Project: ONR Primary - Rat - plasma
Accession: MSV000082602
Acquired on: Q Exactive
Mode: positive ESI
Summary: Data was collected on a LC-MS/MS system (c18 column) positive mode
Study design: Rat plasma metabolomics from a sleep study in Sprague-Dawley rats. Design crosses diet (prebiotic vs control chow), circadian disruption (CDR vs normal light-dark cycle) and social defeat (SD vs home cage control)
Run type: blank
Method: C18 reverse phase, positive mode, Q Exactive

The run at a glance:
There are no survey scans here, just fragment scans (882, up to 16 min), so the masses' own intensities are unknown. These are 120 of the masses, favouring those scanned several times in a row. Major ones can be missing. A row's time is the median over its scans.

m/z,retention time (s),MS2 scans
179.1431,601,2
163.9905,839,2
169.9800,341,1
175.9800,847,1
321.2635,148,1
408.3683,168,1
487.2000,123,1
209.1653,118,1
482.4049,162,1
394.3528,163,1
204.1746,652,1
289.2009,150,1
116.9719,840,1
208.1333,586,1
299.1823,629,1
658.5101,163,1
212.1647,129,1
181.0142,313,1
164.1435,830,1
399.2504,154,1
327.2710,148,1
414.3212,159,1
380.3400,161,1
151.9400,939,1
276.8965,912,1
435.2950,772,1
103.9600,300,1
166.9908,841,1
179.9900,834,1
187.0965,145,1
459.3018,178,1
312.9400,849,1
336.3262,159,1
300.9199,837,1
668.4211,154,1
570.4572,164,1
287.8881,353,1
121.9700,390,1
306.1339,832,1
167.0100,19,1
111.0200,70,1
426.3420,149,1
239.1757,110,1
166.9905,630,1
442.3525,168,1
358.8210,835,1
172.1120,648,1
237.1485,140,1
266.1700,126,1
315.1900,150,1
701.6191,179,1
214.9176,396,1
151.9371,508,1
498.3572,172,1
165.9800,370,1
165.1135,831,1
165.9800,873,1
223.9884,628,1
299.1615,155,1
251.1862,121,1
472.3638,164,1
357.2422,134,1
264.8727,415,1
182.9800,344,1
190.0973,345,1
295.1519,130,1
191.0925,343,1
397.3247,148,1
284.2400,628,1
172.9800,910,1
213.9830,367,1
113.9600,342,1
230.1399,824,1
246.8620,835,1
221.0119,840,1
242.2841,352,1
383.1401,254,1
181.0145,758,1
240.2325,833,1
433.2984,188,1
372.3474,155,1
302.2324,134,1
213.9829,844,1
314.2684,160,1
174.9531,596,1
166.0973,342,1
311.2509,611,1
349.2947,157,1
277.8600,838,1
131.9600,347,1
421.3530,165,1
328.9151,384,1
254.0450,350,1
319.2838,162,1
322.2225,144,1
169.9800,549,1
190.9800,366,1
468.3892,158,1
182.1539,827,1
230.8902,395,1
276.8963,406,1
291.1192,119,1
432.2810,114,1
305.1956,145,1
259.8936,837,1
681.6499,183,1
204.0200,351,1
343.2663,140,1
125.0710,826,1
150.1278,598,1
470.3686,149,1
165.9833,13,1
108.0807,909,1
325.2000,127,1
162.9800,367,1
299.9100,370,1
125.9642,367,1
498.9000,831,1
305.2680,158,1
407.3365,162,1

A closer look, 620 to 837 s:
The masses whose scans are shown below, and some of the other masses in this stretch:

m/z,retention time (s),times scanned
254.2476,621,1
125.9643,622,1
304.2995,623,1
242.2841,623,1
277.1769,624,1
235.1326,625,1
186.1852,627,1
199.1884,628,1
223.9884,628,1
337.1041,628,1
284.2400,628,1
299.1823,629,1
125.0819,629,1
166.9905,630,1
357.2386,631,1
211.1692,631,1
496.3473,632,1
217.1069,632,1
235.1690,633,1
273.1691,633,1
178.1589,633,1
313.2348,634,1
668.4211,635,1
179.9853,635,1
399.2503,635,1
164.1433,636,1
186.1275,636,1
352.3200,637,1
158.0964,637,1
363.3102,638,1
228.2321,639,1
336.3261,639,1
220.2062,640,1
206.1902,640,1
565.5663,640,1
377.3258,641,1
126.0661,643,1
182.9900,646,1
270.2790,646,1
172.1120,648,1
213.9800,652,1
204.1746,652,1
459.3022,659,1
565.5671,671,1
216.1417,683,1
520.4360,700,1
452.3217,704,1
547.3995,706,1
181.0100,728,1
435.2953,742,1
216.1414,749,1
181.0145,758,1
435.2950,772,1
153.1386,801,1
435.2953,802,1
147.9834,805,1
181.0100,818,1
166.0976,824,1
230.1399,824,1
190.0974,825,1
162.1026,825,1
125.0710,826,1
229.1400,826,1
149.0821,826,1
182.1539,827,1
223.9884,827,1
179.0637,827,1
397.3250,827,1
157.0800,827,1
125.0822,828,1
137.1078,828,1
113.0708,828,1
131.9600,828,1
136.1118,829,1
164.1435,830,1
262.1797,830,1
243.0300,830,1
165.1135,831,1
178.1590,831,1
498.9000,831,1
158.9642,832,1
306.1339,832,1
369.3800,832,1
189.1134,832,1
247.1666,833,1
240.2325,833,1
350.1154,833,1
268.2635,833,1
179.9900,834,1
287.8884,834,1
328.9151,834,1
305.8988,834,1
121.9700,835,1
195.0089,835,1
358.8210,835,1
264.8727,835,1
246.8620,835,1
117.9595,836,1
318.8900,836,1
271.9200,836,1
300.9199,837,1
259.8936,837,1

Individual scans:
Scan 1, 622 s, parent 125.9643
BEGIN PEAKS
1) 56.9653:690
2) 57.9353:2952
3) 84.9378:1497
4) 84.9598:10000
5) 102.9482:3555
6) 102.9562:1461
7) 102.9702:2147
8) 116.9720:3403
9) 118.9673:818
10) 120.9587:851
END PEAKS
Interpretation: Likely inorganic or metal-containing ion. Estimated probability 0.80.

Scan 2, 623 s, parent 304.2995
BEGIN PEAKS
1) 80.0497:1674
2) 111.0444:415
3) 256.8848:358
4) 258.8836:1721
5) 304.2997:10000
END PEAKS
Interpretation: Composition C21H38N+; not identified further.

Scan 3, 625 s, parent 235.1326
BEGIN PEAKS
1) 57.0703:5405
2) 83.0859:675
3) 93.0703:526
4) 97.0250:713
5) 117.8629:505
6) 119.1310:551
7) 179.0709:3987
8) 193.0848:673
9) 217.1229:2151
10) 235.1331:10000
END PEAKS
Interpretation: Composition C14H19O3+; not identified further. Estimated probability 1.00.
Annotated peaks: 57.0703 C4H9+ loss of C10H10O3; 83.0859 C6H11+ loss of C8H8O3; 93.0703 C7H9+ loss of C7H10O3; 179.0709 C10H11O3+ loss of C4H8; 217.1229 C14H17O2+ loss of H2O; 235.1331 C14H19O3+ precursor

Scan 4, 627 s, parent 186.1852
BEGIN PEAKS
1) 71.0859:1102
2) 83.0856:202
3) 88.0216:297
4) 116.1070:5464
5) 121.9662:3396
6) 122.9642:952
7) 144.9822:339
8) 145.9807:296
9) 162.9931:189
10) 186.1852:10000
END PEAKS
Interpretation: Likely formula C11H23NO ([M+H]+, ion C11H24NO+). Estimated probability 0.99.
Structure candidates for C11H23NO [M+H]+, most likely first: CCC(C)CNC(=O)C(C)C(C)C (in silico): 0.10; N-[(2S)-2-methylbutyl]hexanamide, CCCCCC(=O)NCC(C)CC: 0.06; 3-methyl-N-(2-methylbutyl)pentanamide, CCC(C)CNC(=O)CC(C)CC: 0.06; N-pentylhexanamide, CCCCCNC(=O)CCCCC: 0.04; something else: 0.74
Annotated peaks: 71.0859 C5H11+ loss of C6H13NO; 116.1070 C6H14NO+ loss of C5H10; 186.1852 C11H24NO+ precursor

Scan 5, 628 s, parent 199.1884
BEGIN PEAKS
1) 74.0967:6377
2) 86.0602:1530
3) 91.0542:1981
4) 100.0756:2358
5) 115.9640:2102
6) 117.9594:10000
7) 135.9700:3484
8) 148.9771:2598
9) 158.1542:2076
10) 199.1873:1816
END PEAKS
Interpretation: By mass alone: 74.0967 C4H12N+. No formula scored well. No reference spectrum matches.

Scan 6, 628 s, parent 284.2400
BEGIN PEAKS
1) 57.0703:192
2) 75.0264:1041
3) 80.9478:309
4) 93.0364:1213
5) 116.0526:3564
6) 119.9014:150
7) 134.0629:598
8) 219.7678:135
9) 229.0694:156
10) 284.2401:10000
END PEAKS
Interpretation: Best ion formula, uncertain: C17H34NS+. Estimated probability 0.52.
Annotated peaks: 57.0703 C4H9+; 75.0264 C3H7S+; 116.0526 C5H10NS+ loss of C12H24; 284.2401 C17H34NS+ precursor

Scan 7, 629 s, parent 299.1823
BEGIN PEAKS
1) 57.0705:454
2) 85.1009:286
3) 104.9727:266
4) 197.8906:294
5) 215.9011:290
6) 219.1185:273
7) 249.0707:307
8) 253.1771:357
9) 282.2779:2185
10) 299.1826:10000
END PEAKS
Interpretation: Precursor loses CH2O2 to 253.1771. By mass alone: 85.1009 C6H13+, 57.0705 C4H9+. No formula scored well. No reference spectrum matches.

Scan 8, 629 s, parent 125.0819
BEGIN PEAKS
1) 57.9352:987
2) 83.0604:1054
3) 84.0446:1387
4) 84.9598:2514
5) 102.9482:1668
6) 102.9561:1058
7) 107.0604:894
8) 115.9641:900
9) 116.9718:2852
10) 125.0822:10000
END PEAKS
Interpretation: By mass alone: 84.0446 C4H6NO+, 83.0604 C4H7N2+. Possible markers: 84.0446 (glutamate or glutamine fragment). No formula scored well. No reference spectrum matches.

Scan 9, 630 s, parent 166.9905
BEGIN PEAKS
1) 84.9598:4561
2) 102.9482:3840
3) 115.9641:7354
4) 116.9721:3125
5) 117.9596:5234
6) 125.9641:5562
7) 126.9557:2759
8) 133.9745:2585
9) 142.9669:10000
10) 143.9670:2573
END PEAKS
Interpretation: Likely inorganic or metal-containing ion. Estimated probability 0.80.

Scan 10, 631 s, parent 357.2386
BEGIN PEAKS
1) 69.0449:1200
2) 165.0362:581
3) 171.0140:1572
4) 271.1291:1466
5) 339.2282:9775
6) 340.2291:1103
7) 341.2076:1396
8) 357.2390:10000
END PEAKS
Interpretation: C18H33N2O5+ fits the precursor's mass; [M+H]+ of C18H32N2O5. Structure not assigned.
Annotated peaks: 69.0449 C3H5N2+; 271.1291 C12H19N2O5+ loss of C6H14; 339.2282 C18H31N2O4+ loss of H2O; 341.2076 C17H29N2O5+ loss of CH4; 357.2390 C18H33N2O5+ precursor

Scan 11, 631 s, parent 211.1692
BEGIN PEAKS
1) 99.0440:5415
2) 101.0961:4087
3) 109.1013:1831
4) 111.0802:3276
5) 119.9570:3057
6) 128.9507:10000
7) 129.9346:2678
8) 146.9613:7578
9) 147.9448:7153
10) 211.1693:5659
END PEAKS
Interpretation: Composition C13H23O2+; not identified further. This scan alone may not settle the call. Some main peaks are unassigned, so the spectrum may be mixed.

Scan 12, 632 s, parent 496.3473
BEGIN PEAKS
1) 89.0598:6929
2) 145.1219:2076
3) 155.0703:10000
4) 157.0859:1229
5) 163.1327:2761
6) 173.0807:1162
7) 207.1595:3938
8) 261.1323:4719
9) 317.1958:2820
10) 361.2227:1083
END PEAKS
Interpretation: Likely formula C24H46O9 ([M+NH4]+, ion C24H50NO9+). Estimated probability 0.99.
Structure candidates for C24H46O9 [M+NH4]+, most likely first: CCCCOCCOCCOCCOC(=O)CCCCC(=O)OCCOCCOCCCC (in silico): 0.22; something else: 0.78
Annotated peaks: 89.0598 C4H9O2+; 145.1219 C8H17O2+; 155.0703 C8H11O3+; 157.0859 C8H13O3+; 163.1327 C8H19O3+; 173.0807 C8H13O4+; 207.1595 C10H23O4+; 261.1323 C12H21O6+

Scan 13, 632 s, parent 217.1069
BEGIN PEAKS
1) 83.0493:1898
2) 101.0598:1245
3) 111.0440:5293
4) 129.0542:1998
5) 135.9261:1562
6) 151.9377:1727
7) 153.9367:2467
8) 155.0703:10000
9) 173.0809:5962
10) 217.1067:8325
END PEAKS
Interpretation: Best ion formula, uncertain: C10H17O5+. Estimated probability 0.73.
Annotated peaks: 83.0493 C5H7O+ loss of C5H10O4; 101.0598 C5H9O2+ loss of C5H8O3; 111.0440 C6H7O2+ loss of C4H10O3; 129.0542 C6H9O3+ loss of C4H8O2; 155.0703 C8H11O3+ loss of C2H6O2; 173.0809 C8H13O4+ loss of C2H4O; 217.1067 C10H17O5+ precursor

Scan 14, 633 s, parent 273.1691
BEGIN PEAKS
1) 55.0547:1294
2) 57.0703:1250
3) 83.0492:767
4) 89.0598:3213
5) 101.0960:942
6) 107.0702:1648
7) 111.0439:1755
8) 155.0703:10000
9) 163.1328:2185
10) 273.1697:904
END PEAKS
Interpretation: Best ion formula, uncertain: C14H25O5+. Estimated probability 0.83.
Structure candidates for C14H26O6 [M+H-H2O]+, most likely first: 6-[2-(2-butoxyethoxy)ethoxy]-6-oxohexanoic acid, CCCCOCCOCCOC(=O)CCCCC(=O)O: 0.14; something else: 0.86
Annotated peaks: 55.0547 C4H7+; 57.0703 C4H9+; 83.0492 C5H7O+ loss of C9H18O4; 89.0598 C4H9O2+ loss of C10H16O3; 101.0960 C6H13O+ loss of C8H12O4; 107.0702 C4H11O3+ loss of C10H14O2; 111.0439 C6H7O2+ loss of C8H18O3; 155.0703 C8H11O3+ loss of C6H14O2; 163.1328 C8H19O3+ loss of C6H6O2; 273.1697 C14H25O5+ precursor

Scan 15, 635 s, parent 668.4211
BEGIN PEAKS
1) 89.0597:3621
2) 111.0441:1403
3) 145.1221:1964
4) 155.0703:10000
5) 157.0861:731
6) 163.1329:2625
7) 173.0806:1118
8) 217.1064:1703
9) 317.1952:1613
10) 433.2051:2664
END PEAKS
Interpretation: Likely formula C32H58O13 ([M+NH4]+, ion C32H62NO13+). Estimated probability 0.99. Likely class: Carboxylic acids and derivatives.
Structure candidates for C32H58O13 [M+NH4]+, most likely first: CCCCOCCOCCOC(=O)CCCCC(=O)OCCOCCOC(=O)CCCCC(=O)OCCOCCOCCCC (in silico): 0.20; something else: 0.80
Annotated peaks: 89.0597 C4H9O2+; 111.0441 C6H7O2+; 145.1221 C8H17O2+; 155.0703 C8H11O3+; 157.0861 C8H13O3+; 163.1329 C8H19O3+; 173.0806 C8H13O4+; 217.1064 C10H17O5+; 317.1952 C16H29O6+

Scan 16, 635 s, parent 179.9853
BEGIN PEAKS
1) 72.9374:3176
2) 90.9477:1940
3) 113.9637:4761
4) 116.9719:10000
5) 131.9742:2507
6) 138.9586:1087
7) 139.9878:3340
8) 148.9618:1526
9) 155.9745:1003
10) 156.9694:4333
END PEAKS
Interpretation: Probably not a sample metabolite as such: iron adduct ion, FeC5H6N3O+. Estimated probability 0.97.

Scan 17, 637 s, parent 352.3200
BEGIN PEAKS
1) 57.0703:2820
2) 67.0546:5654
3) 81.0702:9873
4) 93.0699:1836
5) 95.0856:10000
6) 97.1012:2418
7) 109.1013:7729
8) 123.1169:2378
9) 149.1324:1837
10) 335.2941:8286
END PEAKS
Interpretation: Likely formula C22H38O2 ([M+NH4]+, ion C22H42NO2+). Estimated probability 0.90. Likely class: Fatty Acyls.
Annotated peaks: 57.0703 C4H9+; 67.0546 C5H7+; 81.0702 C6H9+; 93.0699 C7H9+; 95.0856 C7H11+; 97.1012 C7H13+; 109.1013 C8H13+; 123.1169 C9H15+; 149.1324 C11H17+; 335.2941 C22H39O2+ loss of NH3

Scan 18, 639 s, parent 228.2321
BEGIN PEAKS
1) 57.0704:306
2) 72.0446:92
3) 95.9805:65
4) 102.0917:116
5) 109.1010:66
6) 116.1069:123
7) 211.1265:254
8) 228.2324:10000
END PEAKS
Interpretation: Likely formula C14H29NO ([M+H]+, ion C14H30NO+). Estimated probability 0.94.
Structure candidates for C14H29NO [M+H]+, most likely first: NN-Dimethyllauramide, CCCCCCCCCCCC(=O)N(C)C: 0.46; Tetradecanamide, CCCCCCCCCCCCCC(N)=O: 0.24; something else: 0.30
Annotated peaks: 57.0704 C4H9+ loss of C10H21NO; 72.0446 C3H6NO+ loss of C11H24; 102.0917 C5H12NO+ loss of C9H18; 109.1010 C8H13+; 116.1069 C6H14NO+ loss of C8H16; 228.2324 C14H30NO+ precursor

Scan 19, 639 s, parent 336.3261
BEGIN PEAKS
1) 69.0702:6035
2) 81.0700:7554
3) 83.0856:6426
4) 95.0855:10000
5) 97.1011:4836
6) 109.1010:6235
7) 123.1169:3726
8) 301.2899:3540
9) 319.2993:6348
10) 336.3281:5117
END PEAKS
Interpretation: Composition C22H42NO+; not identified further. Estimated probability 0.99.
Annotated peaks: 69.0702 C5H9+; 81.0700 C6H9+; 83.0856 C6H11+; 95.0855 C7H11+; 97.1011 C7H13+; 109.1010 C8H13+; 123.1169 C9H15+; 301.2899 C22H37+ loss of H2O + NH3; 319.2993 C22H39O+ loss of NH3; 336.3281 C22H42NO+ precursor

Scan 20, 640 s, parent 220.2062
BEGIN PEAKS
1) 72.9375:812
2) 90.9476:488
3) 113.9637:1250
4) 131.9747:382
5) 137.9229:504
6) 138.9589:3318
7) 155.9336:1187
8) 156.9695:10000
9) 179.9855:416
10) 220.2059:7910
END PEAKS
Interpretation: Likely inorganic or metal-containing ion. Estimated probability 0.80.

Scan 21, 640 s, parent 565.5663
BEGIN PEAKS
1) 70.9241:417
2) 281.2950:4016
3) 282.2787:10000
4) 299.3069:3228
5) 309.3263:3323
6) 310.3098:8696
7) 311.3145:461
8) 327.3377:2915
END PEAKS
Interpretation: [M+H]+ of C36H72N2O2; a weak lead is N-[2-(hexadecanoylamino)ethyl]octadecanamide, CCCCCCCCCCCCCCCCCC(=O)NCCNC(=O)CCCCCCCCCCCCCCC or something close to it. Estimated probability 0.52. Likely class: Fatty Acyls.
Structure candidates for C36H72N2O2 [M+H]+, most likely first: N-[2-(hexadecanoylamino)ethyl]octadecanamide, CCCCCCCCCCCCCCCCCC(=O)NCCNC(=O)CCCCCCCCCCCCCCC: 0.43; something else: 0.57
Annotated peaks: 281.2950 C18H37N2+; 282.2787 C18H36NO+; 299.3069 C18H39N2O+; 309.3263 C20H41N2+; 310.3098 C20H40NO+; 327.3377 C20H43N2O+

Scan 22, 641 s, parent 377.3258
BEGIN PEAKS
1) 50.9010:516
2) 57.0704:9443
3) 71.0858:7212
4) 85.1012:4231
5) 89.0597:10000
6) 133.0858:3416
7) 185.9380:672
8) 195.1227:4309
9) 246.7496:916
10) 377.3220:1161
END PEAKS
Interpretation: [M+H]+ of C21H44O5; a weak lead is 2-[2-[2-(2-tridecoxyethoxy)ethoxy]ethoxy]ethanol, CCCCCCCCCCCCCOCCOCCOCCOCCO or something close to it. Estimated probability 0.52. Likely class: Organooxygen compounds.
Structure candidates for C21H44O5 [M+H]+, most likely first: 2-[2-[2-(2-tridecoxyethoxy)ethoxy]ethoxy]ethanol, CCCCCCCCCCCCCOCCOCCOCCOCCO: 0.35; something else: 0.65
Annotated peaks: 57.0704 C4H9+; 71.0858 C5H11+; 85.1012 C6H13+; 195.1227 C8H19O5+ loss of C13H26; 377.3220 C21H45O5+ precursor

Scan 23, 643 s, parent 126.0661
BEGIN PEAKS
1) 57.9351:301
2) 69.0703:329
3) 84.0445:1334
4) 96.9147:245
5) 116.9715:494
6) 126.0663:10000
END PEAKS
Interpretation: Likely 2-amino-4-hydroxy-6-methylpyrimidine, Cc1cc(O)nc(N)n1 (C5H7N3O, [M+H]+).

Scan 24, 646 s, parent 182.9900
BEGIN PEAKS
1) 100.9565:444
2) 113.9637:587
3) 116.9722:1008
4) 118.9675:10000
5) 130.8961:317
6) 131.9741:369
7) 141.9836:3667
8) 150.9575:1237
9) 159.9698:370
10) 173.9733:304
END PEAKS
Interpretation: Likely inorganic or metal-containing ion. Estimated probability 0.80.

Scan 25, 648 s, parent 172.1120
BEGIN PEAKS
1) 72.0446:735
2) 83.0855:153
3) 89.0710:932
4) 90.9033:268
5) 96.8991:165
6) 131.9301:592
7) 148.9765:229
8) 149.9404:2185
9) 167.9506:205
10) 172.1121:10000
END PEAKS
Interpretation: No formula scored well. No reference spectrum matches.

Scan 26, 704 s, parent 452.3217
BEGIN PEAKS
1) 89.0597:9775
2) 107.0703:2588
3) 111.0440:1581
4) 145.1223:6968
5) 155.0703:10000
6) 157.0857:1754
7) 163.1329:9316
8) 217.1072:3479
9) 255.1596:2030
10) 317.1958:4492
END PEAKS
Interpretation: Bis[2-(2-butoxyethoxy)ethyl] hexandioate, CCCCOCCOCCOC(=O)CCCCC(=O)OCCOCCOCCCC or a close isomer (C22H42O8, [M+NH4]+). Estimated probability 0.95.
Structure candidates for C22H42O8 [M+NH4]+, most likely first: Bis[2-(2-butoxyethoxy)ethyl] hexandioate, CCCCOCCOCCOC(=O)CCCCC(=O)OCCOCCOCCCC: 0.36; bis[2-(2-butoxyethoxy)ethyl] 2-propylpropanedioate, CCCCOCCOCCOC(=O)C(CCC)C(=O)OCCOCCOCCCC: 0.03; something else: 0.61
Annotated peaks: 89.0597 C4H9O2+; 107.0703 C4H11O3+; 111.0440 C6H7O2+; 145.1223 C8H17O2+; 155.0703 C8H11O3+; 157.0857 C8H13O3+; 163.1329 C8H19O3+; 217.1072 C10H17O5+

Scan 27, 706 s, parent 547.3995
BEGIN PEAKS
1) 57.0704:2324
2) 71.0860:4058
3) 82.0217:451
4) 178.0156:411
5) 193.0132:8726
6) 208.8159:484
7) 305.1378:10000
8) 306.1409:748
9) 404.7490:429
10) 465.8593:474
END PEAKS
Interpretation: Likely formula C33H54O6 ([M+H]+, ion C33H55O6+). Estimated probability 0.99. Likely class: Benzene and substituted derivatives.
Annotated peaks: 57.0704 C4H9+; 71.0860 C5H11+; 193.0132 C9H5O5+; 305.1378 C17H21O5+

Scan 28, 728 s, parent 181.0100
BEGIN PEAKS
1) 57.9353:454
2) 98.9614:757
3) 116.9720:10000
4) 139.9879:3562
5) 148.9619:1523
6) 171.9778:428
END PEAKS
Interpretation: Likely inorganic or metal-containing ion. Estimated probability 0.80.

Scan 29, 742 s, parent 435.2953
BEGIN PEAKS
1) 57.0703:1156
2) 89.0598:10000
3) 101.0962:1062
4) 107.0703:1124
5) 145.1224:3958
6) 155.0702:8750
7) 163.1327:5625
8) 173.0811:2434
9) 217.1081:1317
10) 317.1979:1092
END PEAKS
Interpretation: C22H42O8, seen as [M+H]+. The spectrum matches Bis[2-(2-butoxyethoxy)ethyl] hexandioate, CCCCOCCOCCOC(=O)CCCCC(=O)OCCOCCOCCCC (MSI level 2).
Annotated peaks: 57.0703 C4H9+; 89.0598 C4H9O2+; 101.0962 C6H13O+; 107.0703 C4H11O3+; 145.1224 C8H17O2+; 155.0702 C8H11O3+; 163.1327 C8H19O3+; 173.0811 C8H13O4+; 217.1081 C10H17O5+; 317.1979 C16H29O6+ loss of C6H14O2

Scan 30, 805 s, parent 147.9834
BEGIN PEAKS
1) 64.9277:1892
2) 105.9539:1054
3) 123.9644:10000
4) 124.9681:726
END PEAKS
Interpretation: Likely inorganic or metal-containing ion. Estimated probability 0.80.

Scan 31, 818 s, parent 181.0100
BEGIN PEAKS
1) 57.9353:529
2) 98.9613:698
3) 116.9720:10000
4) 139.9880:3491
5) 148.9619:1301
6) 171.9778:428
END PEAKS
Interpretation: Likely inorganic or metal-containing ion. Estimated probability 0.80.

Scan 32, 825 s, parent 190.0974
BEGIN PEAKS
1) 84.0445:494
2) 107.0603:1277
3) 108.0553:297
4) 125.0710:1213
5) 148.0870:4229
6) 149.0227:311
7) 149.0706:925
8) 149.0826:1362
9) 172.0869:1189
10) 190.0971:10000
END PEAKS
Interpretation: Likely formula C10H11N3O ([M+H]+, ion C10H12N3O+). Estimated probability 0.91.
Annotated peaks: 84.0445 C4H6NO+ loss of C6H6N2; 107.0603 C6H7N2+ loss of C4H5NO; 108.0553 C5H6N3+ loss of C5H6O; 125.0710 C6H9N2O+ loss of C4H3N; 148.0870 C8H10N3+ loss of C2H2O; 149.0706 C8H9N2O+ loss of C2H3N; 172.0869 C10H10N3+ loss of H2O; 190.0971 C10H12N3O+ precursor

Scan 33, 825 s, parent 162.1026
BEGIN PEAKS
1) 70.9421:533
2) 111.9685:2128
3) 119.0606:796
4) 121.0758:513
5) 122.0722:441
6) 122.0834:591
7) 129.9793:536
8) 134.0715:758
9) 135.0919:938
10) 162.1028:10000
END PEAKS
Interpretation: Composition C9H12N3+; not identified further. This scan alone may not settle the call.

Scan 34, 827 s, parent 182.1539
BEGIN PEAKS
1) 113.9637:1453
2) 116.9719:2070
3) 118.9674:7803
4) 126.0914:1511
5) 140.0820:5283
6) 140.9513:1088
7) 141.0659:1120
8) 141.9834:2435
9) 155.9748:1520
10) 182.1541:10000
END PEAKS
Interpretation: Best ion formula, uncertain: C11H20NO+. This spectrum alone may not be enough to confirm it. Some main peaks are unassigned, so the spectrum may be mixed.

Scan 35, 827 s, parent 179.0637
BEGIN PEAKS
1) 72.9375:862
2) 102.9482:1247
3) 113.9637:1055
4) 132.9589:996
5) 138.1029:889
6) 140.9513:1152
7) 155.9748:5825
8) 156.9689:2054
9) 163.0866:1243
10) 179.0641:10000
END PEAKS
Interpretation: Likely inorganic or metal-containing ion. Estimated probability 0.80.

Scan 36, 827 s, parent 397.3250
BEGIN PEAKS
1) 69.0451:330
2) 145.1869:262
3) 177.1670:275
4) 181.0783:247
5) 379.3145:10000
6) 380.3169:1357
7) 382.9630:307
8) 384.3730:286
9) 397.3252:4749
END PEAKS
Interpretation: Precursor loses H2O to 379.3145. Ranked ion formulas (unconfirmed): C23H45N2OS+ 0.16. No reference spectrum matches.

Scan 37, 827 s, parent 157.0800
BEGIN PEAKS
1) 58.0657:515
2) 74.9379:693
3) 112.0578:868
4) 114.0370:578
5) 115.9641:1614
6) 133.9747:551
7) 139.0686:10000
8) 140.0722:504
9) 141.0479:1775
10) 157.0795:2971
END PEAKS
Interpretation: Precursor loses H2O to 139.0686. By mass alone: 58.0657 C3H8N+. No formula scored well. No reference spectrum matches.

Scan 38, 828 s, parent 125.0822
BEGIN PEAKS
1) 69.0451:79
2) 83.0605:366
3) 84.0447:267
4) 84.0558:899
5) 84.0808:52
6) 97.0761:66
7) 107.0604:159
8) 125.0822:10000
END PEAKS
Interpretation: Composition C5H9N4+; not identified further. Estimated probability 1.00.
Annotated peaks: 69.0451 C3H5N2+ loss of C2H4N2; 83.0605 C4H7N2+ loss of CH2N2; 84.0558 C3H6N3+ loss of C2H3N; 125.0822 C5H9N4+ precursor

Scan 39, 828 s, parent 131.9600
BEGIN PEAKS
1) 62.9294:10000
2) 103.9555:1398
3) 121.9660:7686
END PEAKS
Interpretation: Likely inorganic or metal-containing ion. Estimated probability 0.80.

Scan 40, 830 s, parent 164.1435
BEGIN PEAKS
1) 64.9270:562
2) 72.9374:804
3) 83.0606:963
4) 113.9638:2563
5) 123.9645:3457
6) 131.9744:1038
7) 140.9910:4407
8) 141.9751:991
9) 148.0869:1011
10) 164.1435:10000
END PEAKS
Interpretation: Best ion formula, uncertain: C11H18N+. This spectrum alone may not be enough to confirm it. Some main peaks are unassigned, so the spectrum may be mixed.

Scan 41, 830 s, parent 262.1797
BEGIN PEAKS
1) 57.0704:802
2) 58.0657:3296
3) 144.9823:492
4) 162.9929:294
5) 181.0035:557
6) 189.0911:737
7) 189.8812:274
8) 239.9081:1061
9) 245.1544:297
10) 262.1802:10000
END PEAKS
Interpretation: Composition C16H24NO2+; not identified further. Estimated probability 1.00.
Annotated peaks: 57.0704 C4H9+; 58.0657 C3H8N+; 189.0911 C12H13O2+ loss of C4H11N; 245.1544 C16H21O2+ loss of NH3; 262.1802 C16H24NO2+ precursor

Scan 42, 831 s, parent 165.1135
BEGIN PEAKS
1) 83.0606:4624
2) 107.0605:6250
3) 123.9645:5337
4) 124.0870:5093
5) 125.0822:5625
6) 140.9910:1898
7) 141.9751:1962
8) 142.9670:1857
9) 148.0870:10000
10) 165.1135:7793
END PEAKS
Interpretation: Composition C8H13N4+; not identified further. Estimated probability 1.00.
Annotated peaks: 83.0606 C4H7N2+ loss of C4H6N2; 107.0605 C6H7N2+ loss of C2H6N2; 124.0870 C6H10N3+ loss of C2H3N; 125.0822 C5H9N4+ loss of C3H4; 148.0870 C8H10N3+ loss of NH3; 165.1135 C8H13N4+ precursor

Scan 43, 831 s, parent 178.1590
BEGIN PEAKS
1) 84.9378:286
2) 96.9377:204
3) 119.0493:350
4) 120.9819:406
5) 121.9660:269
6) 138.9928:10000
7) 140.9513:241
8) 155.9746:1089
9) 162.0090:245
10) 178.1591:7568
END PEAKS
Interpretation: Best ion formula, uncertain: C12H20N+. This spectrum alone may not be enough to confirm it. Some main peaks are unassigned, so the spectrum may be mixed.

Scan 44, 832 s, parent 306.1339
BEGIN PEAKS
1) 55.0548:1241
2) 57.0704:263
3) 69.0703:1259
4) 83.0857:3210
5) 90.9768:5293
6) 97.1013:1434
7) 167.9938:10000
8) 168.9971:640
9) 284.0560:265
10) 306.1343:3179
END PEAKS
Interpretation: Best ion formula, uncertain: C17H24NS2+. Estimated probability 0.51.
Annotated peaks: 55.0548 C4H7+; 69.0703 C5H9+; 83.0857 C6H11+; 97.1013 C7H13+; 167.9938 C7H6NS2+ loss of C10H18; 306.1343 C17H24NS2+ precursor

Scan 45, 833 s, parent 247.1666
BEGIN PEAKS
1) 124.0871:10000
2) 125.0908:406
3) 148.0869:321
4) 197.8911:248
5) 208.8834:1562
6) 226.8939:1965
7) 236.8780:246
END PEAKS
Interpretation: Best ion formula, uncertain: C12H19N6+. This ion alone may not settle the call. Estimated probability 0.79.
Annotated peaks: 124.0871 C6H10N3+ loss of C6H9N3

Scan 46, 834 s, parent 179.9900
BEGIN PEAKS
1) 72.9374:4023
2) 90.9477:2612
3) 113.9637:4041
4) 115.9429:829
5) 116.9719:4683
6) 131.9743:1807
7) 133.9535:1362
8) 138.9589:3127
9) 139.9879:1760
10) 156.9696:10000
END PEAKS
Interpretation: Likely inorganic or metal-containing ion. Estimated probability 0.80.

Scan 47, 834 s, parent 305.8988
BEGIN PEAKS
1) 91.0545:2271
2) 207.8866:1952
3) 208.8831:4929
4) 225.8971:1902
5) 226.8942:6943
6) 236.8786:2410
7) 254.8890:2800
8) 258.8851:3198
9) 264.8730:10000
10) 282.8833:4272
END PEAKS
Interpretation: Likely inorganic or metal-containing ion. Estimated probability 0.80.

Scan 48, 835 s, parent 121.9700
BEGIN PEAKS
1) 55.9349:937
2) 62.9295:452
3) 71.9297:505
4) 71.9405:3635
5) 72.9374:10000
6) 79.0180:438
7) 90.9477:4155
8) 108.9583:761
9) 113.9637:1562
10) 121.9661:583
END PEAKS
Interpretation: Likely inorganic or metal-containing ion. Estimated probability 0.80.

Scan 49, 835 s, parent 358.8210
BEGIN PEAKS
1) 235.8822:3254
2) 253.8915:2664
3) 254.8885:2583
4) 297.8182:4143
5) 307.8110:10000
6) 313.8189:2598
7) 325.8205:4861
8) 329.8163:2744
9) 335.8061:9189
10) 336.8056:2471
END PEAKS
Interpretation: Likely inorganic or metal-containing ion. Estimated probability 0.80.

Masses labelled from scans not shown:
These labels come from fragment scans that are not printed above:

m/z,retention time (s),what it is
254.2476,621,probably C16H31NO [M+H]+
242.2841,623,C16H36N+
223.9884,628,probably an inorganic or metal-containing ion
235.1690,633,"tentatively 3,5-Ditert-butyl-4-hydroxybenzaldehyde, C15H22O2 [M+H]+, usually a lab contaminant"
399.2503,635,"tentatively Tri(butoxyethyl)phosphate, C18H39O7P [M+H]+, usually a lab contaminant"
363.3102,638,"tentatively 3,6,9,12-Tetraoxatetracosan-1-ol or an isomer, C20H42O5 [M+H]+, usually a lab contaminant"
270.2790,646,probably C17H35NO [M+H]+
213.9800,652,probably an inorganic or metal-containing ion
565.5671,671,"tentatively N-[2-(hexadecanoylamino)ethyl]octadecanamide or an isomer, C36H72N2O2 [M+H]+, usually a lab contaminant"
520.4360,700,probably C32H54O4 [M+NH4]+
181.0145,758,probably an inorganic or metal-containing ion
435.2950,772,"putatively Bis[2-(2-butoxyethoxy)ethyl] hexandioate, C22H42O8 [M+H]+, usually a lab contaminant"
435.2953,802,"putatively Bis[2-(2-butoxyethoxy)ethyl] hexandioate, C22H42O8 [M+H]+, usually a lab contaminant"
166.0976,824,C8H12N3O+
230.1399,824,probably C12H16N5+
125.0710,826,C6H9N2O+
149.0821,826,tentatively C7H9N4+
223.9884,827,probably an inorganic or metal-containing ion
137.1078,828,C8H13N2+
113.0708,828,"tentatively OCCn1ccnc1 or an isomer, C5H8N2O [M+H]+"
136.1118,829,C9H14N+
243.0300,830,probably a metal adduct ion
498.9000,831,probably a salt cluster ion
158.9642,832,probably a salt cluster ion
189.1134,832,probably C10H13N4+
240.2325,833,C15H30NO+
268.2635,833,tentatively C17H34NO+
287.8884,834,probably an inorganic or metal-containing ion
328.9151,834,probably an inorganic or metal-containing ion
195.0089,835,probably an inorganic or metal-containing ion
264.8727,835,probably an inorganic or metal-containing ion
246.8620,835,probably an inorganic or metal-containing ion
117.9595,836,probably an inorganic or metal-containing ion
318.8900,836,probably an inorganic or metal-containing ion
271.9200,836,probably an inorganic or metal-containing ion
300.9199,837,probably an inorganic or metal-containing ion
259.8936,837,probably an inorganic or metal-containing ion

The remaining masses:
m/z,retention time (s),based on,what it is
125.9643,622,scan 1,probably an inorganic or metal-containing ion
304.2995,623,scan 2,probably C21H38N+
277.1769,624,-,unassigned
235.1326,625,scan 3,C14H19O3+
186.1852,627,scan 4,probably C11H23NO [M+H]+
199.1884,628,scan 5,unassigned
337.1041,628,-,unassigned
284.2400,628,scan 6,tentatively C17H34NS+
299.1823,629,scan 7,unassigned
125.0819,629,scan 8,unassigned
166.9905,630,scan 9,probably an inorganic or metal-containing ion
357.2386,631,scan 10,probably C18H32N2O5 [M+H]+
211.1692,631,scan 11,probably C13H23O2+ (the spectrum may be mixed)
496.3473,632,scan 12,probably C24H46O9 [M+NH4]+
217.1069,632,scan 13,tentatively C10H17O5+
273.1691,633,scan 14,tentatively C14H25O5+
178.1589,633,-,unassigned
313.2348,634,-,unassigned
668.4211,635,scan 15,probably C32H58O13 [M+NH4]+
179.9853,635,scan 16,probably an iron adduct ion
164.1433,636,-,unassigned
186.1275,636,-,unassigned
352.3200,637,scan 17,probably C22H38O2 [M+NH4]+
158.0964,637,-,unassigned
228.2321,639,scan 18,probably C14H29NO [M+H]+
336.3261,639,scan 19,C22H42NO+
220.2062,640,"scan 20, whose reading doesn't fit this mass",unassigned
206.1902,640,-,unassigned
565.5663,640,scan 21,"tentatively N-[2-(hexadecanoylamino)ethyl]octadecanamide or an isomer, C36H72N2O2 [M+H]+, usually a lab contaminant"
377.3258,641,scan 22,"tentatively 2-[2-[2-(2-tridecoxyethoxy)ethoxy]ethoxy]ethanol or an isomer, C21H44O5 [M+H]+, usually a lab contaminant"
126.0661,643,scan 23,"likely 2-amino-4-hydroxy-6-methylpyrimidine, C5H7N3O [M+H]+"
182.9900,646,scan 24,probably an inorganic or metal-containing ion
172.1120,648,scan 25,unassigned
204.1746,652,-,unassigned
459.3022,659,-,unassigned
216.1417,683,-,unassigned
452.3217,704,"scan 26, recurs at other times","Bis[2-(2-butoxyethoxy)ethyl] hexandioate or an isomer, C22H42O8 [M+NH4]+, usually a lab contaminant (perhaps background, or a peak's tail)"
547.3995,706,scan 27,probably C33H54O6 [M+H]+
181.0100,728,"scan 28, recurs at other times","probably an inorganic or metal-containing ion (perhaps background, or a peak's tail)"
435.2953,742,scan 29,"putatively Bis[2-(2-butoxyethoxy)ethyl] hexandioate, C22H42O8 [M+H]+, usually a lab contaminant"
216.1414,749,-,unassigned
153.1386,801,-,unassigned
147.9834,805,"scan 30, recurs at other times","probably an inorganic or metal-containing ion (perhaps background, or a peak's tail)"
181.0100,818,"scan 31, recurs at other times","probably an inorganic or metal-containing ion (perhaps background, or a peak's tail)"
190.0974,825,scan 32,probably C10H11N3O [M+H]+
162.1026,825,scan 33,probably C9H12N3+
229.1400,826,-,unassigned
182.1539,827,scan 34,tentatively C11H20NO+ (the spectrum may be mixed)
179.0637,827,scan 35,probably an inorganic or metal-containing ion
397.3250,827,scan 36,unassigned
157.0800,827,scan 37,unassigned
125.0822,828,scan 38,C5H9N4+
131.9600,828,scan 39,probably an inorganic or metal-containing ion
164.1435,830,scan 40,tentatively C11H18N+ (the spectrum may be mixed)
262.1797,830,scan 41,C16H24NO2+
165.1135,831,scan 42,C8H13N4+
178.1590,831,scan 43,tentatively C12H20N+ (the spectrum may be mixed)
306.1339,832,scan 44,tentatively C17H24NS2+
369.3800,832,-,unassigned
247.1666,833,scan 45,tentatively C12H19N6+
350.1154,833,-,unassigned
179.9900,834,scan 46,probably an inorganic or metal-containing ion
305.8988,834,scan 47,probably an inorganic or metal-containing ion
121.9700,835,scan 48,probably an inorganic or metal-containing ion
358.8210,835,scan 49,probably an inorganic or metal-containing ion